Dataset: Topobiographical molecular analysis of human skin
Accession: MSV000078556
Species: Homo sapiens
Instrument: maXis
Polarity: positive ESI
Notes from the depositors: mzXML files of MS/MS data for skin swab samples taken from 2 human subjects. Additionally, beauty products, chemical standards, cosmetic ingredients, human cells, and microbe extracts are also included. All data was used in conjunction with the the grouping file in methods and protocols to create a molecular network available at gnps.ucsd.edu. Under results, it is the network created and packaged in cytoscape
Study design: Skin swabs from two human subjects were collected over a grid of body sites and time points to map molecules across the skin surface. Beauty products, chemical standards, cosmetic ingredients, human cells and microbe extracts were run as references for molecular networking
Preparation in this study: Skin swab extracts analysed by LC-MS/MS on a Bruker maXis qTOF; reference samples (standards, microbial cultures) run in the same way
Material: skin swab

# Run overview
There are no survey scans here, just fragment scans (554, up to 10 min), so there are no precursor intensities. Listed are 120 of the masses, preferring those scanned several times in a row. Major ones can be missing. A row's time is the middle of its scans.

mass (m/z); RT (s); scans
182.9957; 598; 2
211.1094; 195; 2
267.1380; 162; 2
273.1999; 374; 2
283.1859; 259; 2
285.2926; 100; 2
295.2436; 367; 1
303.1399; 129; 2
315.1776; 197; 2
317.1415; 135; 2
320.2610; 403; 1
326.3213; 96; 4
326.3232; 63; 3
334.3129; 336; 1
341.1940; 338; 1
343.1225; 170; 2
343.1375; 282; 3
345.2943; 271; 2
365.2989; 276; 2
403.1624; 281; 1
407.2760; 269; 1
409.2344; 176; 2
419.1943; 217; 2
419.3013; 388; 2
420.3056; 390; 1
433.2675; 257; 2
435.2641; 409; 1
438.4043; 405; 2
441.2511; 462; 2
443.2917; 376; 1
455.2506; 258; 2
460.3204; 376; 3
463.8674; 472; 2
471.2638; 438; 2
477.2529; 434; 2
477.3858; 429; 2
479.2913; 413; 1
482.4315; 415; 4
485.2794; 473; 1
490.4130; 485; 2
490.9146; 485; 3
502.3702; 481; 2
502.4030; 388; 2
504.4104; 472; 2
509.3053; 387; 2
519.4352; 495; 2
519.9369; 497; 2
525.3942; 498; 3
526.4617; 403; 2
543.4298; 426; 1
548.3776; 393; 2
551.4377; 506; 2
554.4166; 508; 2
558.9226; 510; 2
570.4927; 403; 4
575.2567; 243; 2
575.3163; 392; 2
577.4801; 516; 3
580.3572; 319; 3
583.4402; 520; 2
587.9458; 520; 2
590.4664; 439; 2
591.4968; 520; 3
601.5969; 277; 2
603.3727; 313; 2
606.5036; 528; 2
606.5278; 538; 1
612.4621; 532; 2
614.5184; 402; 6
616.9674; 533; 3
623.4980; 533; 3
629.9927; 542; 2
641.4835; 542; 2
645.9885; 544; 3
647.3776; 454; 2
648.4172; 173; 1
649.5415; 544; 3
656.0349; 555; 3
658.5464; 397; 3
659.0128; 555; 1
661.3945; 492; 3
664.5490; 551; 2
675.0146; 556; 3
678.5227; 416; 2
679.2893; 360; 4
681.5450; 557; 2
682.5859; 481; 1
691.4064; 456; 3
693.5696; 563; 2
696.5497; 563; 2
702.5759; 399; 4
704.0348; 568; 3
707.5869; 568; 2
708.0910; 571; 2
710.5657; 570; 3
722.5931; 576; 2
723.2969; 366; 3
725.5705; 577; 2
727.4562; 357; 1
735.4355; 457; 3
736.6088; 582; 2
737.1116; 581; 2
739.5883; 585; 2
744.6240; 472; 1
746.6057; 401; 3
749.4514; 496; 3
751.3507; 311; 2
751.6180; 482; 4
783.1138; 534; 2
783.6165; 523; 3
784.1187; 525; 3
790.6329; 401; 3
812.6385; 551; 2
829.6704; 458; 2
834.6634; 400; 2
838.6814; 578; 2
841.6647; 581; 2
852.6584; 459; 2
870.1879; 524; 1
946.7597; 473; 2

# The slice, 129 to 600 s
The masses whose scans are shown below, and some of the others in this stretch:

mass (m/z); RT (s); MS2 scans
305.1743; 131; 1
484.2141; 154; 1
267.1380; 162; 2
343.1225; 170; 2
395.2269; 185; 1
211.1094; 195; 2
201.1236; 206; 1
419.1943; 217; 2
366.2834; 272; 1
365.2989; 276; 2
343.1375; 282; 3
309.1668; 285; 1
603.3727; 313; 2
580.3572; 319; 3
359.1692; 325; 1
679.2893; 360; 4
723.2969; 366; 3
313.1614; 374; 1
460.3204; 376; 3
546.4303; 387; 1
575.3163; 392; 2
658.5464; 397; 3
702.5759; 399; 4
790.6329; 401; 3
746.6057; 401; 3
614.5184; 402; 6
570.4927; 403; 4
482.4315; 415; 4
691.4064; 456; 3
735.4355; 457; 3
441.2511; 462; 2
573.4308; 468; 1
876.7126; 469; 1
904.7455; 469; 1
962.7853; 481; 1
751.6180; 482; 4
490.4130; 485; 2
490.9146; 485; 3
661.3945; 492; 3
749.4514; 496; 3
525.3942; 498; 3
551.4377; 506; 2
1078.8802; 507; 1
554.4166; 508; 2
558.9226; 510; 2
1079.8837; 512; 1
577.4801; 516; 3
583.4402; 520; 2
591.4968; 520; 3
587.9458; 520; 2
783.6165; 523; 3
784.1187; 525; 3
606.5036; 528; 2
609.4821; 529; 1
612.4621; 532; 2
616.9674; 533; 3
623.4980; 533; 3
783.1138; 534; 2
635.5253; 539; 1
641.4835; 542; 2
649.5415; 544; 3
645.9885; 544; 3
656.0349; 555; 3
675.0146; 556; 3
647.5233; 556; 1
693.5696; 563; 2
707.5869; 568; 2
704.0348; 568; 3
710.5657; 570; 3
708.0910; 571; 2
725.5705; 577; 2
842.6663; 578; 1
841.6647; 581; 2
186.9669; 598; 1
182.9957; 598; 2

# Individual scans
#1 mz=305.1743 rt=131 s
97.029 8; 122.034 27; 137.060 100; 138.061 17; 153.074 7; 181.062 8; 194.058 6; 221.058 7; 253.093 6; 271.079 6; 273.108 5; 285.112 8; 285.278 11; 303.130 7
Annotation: Peaks explained: 137.060 C8H9O2+, 97.029 C5H5O2+. Best ion formula, uncertain: C18H25O4+. (p = 0.81).
Ranked candidates for C18H24O4 [M+H]+:
- COc1cc(CCC(=O)C(C)(C)C(=O)C2(C)CC2)ccc1O 0.12
- not listed 0.88

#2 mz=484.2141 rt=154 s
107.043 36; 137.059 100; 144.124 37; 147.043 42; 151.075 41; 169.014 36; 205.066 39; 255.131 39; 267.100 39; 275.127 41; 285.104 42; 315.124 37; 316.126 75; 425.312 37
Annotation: Best ion formula, uncertain: C21H35NNaO10+. This ion alone may not settle the call. (p = 0.85)

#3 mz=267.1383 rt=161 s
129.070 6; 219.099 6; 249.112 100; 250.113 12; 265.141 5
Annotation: Reads as metal adduct ion. (p = 0.64)

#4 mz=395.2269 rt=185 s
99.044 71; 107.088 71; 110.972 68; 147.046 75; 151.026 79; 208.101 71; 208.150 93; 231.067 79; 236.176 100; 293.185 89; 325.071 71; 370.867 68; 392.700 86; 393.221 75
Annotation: Best ion formula, uncertain: C18H35O9+. This ion alone may not settle the call.

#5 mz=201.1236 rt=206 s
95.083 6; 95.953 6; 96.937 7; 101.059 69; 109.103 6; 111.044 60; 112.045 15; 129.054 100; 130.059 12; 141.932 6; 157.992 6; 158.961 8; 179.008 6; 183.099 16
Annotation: Assigned product ions: 129.054 C6H9O3+, 111.044 C6H7O2+, 101.059 C5H9O2+. Best ion formula, uncertain: C9H17N2O3+. (p = 0.53)

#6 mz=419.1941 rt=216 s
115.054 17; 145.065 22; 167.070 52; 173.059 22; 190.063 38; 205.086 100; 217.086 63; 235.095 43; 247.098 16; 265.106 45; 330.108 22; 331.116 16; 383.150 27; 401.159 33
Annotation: Reads as metal adduct ion. (p = 0.56)

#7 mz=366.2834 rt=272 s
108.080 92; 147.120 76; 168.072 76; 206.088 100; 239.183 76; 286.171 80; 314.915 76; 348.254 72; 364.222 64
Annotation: The ion is C18H40NO6+. A better scan would help confirm this.

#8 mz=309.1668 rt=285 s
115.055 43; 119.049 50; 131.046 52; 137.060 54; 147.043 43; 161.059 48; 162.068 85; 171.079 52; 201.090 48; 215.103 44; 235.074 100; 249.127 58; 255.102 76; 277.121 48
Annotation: Best ion formula, uncertain: C17H25O5+. This spectrum alone may not be enough to confirm it. (p = 0.54)

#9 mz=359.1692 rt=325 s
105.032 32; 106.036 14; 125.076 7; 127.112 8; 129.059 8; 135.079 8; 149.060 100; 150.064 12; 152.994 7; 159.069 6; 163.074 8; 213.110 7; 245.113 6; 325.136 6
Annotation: Best ion formula, uncertain: C17H27O8+. This ion alone may not settle the call. (p = 0.75)

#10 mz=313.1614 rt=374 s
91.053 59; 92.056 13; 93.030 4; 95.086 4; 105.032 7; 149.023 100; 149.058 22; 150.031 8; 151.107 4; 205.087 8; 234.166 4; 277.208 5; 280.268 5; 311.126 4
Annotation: Best ion formula, uncertain: C14H26NaO6+. This spectrum alone may not be enough to confirm it.

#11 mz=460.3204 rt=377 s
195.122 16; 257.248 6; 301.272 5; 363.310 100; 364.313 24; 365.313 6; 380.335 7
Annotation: Best ion formula, uncertain: C22H47NNaO7+. This ion alone may not settle the call. (p = 0.65)

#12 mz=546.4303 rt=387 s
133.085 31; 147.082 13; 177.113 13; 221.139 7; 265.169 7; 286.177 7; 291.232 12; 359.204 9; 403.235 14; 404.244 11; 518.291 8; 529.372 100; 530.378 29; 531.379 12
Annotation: Best ion formula, uncertain: C30H60NO7+. A better scan would help confirm this.

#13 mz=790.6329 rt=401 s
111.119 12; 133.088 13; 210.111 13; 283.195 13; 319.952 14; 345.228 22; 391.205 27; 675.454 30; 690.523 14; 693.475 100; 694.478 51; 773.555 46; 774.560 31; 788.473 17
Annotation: Best ion formula, uncertain: C44H89NO8P+.

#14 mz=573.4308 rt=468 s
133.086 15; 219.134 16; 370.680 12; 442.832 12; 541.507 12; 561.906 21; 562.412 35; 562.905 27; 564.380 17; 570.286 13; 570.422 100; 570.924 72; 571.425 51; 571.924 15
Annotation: Best ion formula, uncertain: C30H62NaO8+. This ion alone may not settle the call. Much of the strong signal is not assigned to this ion.

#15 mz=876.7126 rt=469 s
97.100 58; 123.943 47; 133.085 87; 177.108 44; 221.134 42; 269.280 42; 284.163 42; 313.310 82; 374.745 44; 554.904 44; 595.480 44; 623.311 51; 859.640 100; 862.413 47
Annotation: Best ion formula, uncertain: C56H94NO6+. A better scan would help confirm this.

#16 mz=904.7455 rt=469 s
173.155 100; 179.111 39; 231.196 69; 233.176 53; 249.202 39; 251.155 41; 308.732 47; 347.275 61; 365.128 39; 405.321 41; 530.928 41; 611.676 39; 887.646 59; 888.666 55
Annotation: Best ion formula, uncertain: C58H98NO6+. A better scan would help confirm this.

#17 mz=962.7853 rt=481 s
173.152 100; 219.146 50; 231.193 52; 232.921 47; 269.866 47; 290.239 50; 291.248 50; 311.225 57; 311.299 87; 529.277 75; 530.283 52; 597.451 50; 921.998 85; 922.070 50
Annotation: Best ion formula, uncertain: C54H108NO12+. This ion alone may not settle the call.

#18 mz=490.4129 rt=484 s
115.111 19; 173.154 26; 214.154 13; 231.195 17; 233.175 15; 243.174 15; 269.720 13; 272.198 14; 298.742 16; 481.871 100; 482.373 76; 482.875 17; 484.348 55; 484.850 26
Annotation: Best ion formula, uncertain: C27H56NO6+. A better scan would help confirm this. Much of the strong signal is not assigned to this ion.

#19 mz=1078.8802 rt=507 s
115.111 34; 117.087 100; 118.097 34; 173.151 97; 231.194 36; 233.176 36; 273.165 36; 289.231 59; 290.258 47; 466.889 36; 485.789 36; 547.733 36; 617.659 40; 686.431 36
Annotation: Assigned ions: 686.431 C43H60NO6+, 617.659 C43H85O+, 273.165 C21H21+, 231.194 C13H27O3+, 173.151 C10H21O2+, 115.111 C7H15O+. Best ion formula, uncertain: C71H116NO6+. (p = 0.53)

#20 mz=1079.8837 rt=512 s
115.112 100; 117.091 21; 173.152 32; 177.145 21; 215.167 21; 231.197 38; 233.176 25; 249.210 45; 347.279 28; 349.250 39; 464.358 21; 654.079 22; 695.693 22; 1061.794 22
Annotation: Best ion formula, uncertain: C71H116NO6+. What was isolated is the M+1 isotope of that ion. (p = 0.70)

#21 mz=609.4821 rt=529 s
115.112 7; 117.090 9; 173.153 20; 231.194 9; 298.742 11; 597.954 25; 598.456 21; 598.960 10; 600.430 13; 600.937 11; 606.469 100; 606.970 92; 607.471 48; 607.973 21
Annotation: Best ion formula, uncertain: C35H65N2O6+. This ion alone may not settle the call.

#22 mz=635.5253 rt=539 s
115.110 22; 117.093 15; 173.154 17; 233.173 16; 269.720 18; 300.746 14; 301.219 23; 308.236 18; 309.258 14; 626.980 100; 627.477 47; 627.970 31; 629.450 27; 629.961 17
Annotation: Best ion formula, uncertain: C39H71O6+. A better scan would help confirm this.

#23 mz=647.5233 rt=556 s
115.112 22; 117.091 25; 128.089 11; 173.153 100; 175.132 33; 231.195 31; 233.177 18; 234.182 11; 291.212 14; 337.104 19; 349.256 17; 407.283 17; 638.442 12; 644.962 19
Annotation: Best ion formula, uncertain: C35H71N2O8+. This ion alone may not settle the call. (p = 0.51)

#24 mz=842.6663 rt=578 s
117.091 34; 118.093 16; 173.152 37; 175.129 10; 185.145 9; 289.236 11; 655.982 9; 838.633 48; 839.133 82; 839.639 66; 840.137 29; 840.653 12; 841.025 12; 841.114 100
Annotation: Best ion formula, uncertain: C48H92NO10+. A better scan would help confirm this. Much of the strong signal is not assigned to this ion.

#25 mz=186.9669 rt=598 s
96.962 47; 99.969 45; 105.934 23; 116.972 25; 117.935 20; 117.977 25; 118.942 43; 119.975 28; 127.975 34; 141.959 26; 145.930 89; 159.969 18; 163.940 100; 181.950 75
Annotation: Reads as inorganic or metal-containing ion. (p = 0.80)

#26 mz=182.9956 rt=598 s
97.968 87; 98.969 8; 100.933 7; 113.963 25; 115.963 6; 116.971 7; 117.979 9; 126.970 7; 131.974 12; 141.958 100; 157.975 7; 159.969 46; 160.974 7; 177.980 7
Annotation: Reads as inorganic or metal-containing ion. (p = 0.80)

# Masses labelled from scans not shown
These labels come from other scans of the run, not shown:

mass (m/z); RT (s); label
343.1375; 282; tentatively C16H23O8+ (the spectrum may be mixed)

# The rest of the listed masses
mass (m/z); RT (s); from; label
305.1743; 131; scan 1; tentatively C18H25O4+
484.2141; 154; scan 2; tentatively C21H35NNaO10+
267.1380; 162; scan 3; probably a metal adduct ion
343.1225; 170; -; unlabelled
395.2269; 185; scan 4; tentatively C18H35O9+
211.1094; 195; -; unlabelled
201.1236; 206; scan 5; tentatively C9H17N2O3+
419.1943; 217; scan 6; probably a metal adduct ion
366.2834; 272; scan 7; probably C18H40NO6+
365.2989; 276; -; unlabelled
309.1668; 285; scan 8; tentatively C17H25O5+
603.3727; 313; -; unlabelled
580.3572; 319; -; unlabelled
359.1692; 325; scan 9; tentatively C17H27O8+
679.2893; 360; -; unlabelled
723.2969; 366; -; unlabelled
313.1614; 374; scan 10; tentatively C14H26NaO6+
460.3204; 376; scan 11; tentatively C22H47NNaO7+
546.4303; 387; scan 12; tentatively C30H60NO7+
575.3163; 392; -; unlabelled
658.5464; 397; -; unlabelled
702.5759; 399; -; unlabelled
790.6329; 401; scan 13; tentatively C44H89NO8P+
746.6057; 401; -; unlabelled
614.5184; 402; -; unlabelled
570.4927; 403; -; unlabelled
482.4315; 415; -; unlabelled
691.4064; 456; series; probably a PEG-type polymer or detergent, one of a series with steps of C2H4O
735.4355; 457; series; probably a PEG-type polymer or detergent, one of a series with steps of C2H4O
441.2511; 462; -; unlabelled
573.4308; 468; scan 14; tentatively C30H62NaO8+ (the spectrum may be mixed)
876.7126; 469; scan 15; tentatively C56H94NO6+
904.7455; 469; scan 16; tentatively C58H98NO6+
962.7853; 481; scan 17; tentatively C54H108NO12+
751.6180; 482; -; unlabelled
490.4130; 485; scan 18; tentatively C27H56NO6+ (the spectrum may be mixed)
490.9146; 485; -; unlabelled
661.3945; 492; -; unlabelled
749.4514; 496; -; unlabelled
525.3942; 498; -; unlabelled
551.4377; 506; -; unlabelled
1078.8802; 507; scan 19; tentatively C71H116NO6+
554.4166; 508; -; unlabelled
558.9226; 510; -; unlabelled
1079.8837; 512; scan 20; perhaps an isotope peak of C71H116NO6+
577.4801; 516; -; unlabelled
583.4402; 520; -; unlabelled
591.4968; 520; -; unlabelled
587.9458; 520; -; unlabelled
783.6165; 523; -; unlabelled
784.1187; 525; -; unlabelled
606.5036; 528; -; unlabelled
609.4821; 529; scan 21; tentatively C35H65N2O6+
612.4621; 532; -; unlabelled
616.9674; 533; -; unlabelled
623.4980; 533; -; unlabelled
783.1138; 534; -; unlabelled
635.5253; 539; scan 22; tentatively C39H71O6+
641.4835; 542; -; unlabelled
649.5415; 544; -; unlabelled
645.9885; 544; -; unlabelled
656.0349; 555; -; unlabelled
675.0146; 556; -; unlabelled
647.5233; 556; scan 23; tentatively C35H71N2O8+
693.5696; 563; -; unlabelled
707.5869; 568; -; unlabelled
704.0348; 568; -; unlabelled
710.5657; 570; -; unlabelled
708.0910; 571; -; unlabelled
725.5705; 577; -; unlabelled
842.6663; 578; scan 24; tentatively C48H92NO10+ (the spectrum may be mixed)
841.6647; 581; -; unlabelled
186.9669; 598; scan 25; probably an inorganic or metal-containing ion
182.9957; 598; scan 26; probably an inorganic or metal-containing ion